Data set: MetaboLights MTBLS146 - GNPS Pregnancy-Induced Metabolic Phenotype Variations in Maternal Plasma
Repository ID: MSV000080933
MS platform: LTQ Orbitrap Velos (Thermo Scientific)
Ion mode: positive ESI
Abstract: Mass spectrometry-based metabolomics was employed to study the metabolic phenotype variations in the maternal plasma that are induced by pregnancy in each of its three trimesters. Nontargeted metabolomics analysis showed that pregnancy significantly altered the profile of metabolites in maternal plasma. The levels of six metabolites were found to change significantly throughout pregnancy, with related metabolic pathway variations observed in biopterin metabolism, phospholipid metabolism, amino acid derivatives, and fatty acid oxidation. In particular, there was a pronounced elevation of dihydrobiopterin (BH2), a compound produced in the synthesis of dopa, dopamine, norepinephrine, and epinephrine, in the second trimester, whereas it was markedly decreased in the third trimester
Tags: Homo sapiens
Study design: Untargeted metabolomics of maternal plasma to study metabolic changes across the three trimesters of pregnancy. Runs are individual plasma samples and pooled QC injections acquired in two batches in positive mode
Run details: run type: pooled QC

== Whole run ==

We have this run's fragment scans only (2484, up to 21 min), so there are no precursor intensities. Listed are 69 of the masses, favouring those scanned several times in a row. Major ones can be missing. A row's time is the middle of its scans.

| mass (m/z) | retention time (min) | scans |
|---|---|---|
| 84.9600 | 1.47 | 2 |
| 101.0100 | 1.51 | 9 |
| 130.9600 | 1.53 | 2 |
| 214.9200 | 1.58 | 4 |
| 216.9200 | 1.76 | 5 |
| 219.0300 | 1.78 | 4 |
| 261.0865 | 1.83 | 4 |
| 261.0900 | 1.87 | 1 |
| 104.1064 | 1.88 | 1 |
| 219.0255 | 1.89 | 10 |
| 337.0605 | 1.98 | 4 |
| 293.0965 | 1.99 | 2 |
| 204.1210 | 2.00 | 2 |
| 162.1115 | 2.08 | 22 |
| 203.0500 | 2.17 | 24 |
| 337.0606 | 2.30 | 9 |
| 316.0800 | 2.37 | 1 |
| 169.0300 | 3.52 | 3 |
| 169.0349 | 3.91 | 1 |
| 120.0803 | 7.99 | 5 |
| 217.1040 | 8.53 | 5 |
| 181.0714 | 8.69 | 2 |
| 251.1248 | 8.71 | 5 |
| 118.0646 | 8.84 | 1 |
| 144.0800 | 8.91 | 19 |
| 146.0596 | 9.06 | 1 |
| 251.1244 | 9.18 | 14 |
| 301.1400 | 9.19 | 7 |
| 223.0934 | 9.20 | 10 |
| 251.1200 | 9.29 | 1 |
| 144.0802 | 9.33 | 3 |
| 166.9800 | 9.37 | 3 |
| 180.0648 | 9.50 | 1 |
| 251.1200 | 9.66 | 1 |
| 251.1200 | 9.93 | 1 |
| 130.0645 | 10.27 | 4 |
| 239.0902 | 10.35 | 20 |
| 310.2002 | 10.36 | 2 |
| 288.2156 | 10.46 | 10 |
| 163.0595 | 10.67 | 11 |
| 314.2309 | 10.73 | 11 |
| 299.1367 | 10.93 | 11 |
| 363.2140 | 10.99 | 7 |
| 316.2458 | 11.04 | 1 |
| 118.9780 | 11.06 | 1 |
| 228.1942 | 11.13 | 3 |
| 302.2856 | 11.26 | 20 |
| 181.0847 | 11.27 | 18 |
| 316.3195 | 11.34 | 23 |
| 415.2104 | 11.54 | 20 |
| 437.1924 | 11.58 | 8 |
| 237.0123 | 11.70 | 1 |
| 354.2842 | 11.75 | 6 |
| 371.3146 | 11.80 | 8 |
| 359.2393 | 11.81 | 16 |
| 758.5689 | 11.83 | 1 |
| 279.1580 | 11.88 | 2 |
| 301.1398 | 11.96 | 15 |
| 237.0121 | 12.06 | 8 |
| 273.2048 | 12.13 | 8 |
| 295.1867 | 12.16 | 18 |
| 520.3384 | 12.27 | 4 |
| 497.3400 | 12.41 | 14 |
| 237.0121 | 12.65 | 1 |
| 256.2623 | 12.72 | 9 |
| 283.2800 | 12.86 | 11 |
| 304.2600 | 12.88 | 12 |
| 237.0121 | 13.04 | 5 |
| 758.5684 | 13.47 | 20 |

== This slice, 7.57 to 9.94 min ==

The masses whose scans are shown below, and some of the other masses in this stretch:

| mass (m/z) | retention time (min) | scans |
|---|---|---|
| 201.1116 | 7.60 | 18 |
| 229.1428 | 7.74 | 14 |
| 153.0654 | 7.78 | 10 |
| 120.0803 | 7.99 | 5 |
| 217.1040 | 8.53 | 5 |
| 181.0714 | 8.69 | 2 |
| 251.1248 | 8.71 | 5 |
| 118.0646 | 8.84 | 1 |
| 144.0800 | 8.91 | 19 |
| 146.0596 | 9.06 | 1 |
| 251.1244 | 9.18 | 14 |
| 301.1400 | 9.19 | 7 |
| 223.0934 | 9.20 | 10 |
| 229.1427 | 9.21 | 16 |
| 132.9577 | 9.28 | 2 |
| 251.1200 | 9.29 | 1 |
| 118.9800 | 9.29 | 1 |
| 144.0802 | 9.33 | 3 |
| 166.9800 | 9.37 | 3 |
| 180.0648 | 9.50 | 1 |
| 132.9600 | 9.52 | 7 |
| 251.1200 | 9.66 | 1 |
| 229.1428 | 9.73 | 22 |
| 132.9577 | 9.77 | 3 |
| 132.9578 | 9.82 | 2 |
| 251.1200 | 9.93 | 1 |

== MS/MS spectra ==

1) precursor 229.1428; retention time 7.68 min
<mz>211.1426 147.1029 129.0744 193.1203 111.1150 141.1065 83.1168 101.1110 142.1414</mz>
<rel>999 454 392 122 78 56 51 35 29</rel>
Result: Ion formula probably C12H21O4+. This scan alone may not settle the call. Some main peaks are unassigned, so the spectrum may be mixed.

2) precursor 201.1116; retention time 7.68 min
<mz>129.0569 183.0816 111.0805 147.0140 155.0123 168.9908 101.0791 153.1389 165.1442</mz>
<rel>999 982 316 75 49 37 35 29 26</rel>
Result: Ion formula probably C10H17O4+. This scan alone may not settle the call. Some main peaks are unassigned, so the spectrum may be mixed.

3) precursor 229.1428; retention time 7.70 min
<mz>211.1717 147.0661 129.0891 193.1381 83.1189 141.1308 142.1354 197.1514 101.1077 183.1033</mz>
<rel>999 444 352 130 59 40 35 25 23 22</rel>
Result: Ion formula probably C12H21O4+. This scan alone may not settle the call. Some main peaks are unassigned, so the spectrum may be mixed.

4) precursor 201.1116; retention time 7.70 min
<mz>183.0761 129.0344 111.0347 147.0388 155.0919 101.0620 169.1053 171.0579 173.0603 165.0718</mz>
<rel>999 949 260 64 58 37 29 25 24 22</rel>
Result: Ion formula probably C10H17O4+. This scan alone may not settle the call. Some main peaks are unassigned, so the spectrum may be mixed.

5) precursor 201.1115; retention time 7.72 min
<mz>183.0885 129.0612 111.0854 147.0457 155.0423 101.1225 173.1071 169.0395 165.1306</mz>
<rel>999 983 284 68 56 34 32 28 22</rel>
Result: Ion formula probably C10H17O4+. This scan alone may not settle the call. Some main peaks are unassigned, so the spectrum may be mixed.

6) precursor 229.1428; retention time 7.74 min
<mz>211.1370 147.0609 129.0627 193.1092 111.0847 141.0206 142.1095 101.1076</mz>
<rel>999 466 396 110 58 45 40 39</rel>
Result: Ion formula probably C12H21O4+. This scan alone may not settle the call. Some main peaks are unassigned, so the spectrum may be mixed.

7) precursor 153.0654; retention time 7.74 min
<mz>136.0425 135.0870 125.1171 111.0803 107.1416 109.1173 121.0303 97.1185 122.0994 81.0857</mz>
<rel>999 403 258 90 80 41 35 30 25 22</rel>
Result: Ion formula probably C7H9N2O2+.

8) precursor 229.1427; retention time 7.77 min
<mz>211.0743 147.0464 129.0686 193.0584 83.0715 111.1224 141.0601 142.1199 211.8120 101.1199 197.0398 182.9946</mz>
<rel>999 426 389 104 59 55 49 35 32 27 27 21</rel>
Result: Ion formula probably C12H21O4+. This scan alone may not settle the call. Some main peaks are unassigned, so the spectrum may be mixed.

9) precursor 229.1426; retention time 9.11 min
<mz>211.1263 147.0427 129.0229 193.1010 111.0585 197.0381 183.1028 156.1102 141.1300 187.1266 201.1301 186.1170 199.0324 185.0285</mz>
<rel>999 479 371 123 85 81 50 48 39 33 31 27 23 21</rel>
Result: Ion formula probably C12H21O4+. This scan alone may not settle the call. Some main peaks are unassigned, so the spectrum may be mixed.

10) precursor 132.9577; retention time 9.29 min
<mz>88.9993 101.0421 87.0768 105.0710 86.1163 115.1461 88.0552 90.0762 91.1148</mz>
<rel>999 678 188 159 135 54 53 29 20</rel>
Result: Reads as inorganic or metal-containing ion. This scan alone may not settle the call.

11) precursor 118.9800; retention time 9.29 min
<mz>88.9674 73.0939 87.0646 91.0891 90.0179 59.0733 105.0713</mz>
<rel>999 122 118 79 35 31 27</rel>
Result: Reads as inorganic or metal-containing ion. This scan alone may not settle the call.

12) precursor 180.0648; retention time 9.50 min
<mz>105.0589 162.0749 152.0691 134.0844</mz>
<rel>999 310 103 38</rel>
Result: Ion formula probably C9H10NO3+. This scan alone may not settle the call. Some main peaks are unassigned, so the spectrum may be mixed.

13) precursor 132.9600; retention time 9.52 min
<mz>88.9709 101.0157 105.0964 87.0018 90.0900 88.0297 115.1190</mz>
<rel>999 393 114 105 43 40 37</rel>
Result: Reads as inorganic or metal-containing ion. This scan alone may not settle the call.

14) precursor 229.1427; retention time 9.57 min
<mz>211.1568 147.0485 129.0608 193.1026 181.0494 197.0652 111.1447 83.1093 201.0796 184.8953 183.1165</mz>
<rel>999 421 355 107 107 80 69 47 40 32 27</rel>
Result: Ion formula probably C12H21O4+. This scan alone may not settle the call. Some main peaks are unassigned, so the spectrum may be mixed.

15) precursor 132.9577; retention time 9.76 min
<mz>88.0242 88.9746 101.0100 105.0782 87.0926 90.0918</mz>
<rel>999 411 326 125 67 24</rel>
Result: Reads as inorganic or metal-containing ion. This scan alone may not settle the call.

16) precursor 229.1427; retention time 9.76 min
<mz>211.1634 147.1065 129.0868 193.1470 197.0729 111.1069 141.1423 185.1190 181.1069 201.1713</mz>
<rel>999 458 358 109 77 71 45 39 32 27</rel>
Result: Ion formula probably C12H21O4+. This scan alone may not settle the call. Some main peaks are unassigned, so the spectrum may be mixed.

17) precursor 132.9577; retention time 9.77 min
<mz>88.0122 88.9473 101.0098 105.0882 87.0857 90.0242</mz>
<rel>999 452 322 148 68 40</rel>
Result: Reads as inorganic or metal-containing ion. This scan alone may not settle the call.

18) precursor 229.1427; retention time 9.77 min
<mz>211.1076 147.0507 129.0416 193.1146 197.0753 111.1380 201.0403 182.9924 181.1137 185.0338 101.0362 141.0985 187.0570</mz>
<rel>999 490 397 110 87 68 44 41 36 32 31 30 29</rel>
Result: Ion formula probably C12H21O4+. This scan alone may not settle the call. Some main peaks are unassigned, so the spectrum may be mixed.

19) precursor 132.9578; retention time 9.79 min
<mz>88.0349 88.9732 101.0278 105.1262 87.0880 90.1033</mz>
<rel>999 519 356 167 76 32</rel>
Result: Reads as inorganic or metal-containing ion. This scan alone may not settle the call.

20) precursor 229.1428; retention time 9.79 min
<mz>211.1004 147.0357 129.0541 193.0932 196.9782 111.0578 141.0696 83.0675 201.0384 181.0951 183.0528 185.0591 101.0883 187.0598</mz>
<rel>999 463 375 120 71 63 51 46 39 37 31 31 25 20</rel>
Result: Ion formula probably C12H21O4+. This scan alone may not settle the call. Some main peaks are unassigned, so the spectrum may be mixed.

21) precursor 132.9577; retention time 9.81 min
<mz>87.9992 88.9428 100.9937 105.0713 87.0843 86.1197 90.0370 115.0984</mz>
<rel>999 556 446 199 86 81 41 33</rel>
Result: Reads as inorganic or metal-containing ion. This scan alone may not settle the call.

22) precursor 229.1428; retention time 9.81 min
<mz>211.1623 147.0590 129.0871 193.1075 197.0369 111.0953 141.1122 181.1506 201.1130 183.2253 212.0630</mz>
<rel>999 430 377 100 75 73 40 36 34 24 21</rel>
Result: Ion formula C12H21O4+; adduct and structure open. This scan alone may not settle the call. Some main peaks are unassigned, so the spectrum may be mixed.

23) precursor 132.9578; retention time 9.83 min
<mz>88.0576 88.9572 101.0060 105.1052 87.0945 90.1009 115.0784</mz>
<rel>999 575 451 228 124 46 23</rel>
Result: Reads as inorganic or metal-containing ion. This scan alone may not settle the call.

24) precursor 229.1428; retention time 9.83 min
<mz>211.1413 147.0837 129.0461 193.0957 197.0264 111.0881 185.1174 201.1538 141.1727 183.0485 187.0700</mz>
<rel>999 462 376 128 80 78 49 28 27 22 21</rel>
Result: Ion formula probably C12H21O4+. This scan alone may not settle the call. Some main peaks are unassigned, so the spectrum may be mixed.

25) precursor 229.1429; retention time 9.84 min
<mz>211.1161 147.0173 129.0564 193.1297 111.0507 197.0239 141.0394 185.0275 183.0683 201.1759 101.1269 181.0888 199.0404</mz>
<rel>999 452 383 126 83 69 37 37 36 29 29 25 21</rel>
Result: Ion formula probably C12H21O4+. This scan alone may not settle the call. Some main peaks are unassigned, so the spectrum may be mixed.

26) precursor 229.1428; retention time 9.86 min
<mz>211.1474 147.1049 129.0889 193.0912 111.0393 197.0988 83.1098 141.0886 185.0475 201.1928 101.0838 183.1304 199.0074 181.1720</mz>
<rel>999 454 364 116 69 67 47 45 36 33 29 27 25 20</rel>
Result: Ion formula probably C12H21O4+. This scan alone may not settle the call. Some main peaks are unassigned, so the spectrum may be mixed.

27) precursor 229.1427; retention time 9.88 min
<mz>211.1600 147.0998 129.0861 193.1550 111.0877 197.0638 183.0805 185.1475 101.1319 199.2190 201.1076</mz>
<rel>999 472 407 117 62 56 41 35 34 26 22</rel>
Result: Ion formula probably C12H21O4+. This scan alone may not settle the call. Some main peaks are unassigned, so the spectrum may be mixed.

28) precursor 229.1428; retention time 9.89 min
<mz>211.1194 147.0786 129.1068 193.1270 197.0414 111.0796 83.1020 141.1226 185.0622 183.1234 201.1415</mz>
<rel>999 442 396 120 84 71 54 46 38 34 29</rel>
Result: Ion formula probably C12H21O4+. This scan alone may not settle the call. Some main peaks are unassigned, so the spectrum may be mixed.

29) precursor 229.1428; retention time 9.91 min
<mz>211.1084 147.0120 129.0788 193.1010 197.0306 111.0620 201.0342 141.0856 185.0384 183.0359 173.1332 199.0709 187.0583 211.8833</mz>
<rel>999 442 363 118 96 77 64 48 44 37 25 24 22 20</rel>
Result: Ion formula C12H21O4+; adduct and structure open. This scan alone may not settle the call. Some main peaks are unassigned, so the spectrum may be mixed.

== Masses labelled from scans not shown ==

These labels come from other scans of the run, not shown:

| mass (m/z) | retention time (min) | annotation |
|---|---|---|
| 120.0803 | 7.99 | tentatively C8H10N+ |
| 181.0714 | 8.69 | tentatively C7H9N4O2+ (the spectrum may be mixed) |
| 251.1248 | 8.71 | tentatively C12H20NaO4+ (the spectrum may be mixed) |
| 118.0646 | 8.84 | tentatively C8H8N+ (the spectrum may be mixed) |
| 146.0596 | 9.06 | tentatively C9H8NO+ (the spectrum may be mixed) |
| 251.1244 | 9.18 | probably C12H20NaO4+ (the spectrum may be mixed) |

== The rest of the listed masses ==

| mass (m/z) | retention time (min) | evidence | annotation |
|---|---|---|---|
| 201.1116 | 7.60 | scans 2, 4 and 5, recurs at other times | tentatively C10H17O4+ (the spectrum may be mixed) (perhaps background, or a peak's tail) |
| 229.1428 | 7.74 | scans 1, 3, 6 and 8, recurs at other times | tentatively C12H21O4+ (the spectrum may be mixed) (perhaps background, or a peak's tail) |
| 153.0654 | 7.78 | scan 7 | tentatively C7H9N2O2+ |
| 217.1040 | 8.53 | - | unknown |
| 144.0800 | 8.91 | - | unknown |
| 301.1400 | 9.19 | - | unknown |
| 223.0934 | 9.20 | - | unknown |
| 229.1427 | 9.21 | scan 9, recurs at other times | tentatively C12H21O4+ (the spectrum may be mixed) (perhaps background, or a peak's tail) |
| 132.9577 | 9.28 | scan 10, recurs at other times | probably an inorganic or metal-containing ion (perhaps background, or a peak's tail) |
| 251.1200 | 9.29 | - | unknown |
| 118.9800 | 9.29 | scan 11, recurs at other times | probably an inorganic or metal-containing ion (perhaps background, or a peak's tail) |
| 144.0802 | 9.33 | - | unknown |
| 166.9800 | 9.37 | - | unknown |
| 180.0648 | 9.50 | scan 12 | tentatively C9H10NO3+ (the spectrum may be mixed) |
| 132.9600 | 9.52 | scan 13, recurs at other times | probably an inorganic or metal-containing ion (perhaps background, or a peak's tail) |
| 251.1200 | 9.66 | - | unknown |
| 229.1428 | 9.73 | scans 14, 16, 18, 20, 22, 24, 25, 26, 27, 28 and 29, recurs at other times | tentatively C12H21O4+ (the spectrum may be mixed) (perhaps background, or a peak's tail) |
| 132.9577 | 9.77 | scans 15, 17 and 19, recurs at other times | probably an inorganic or metal-containing ion (perhaps background, or a peak's tail) |
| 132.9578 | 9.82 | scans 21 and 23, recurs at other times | probably an inorganic or metal-containing ion (perhaps background, or a peak's tail) |
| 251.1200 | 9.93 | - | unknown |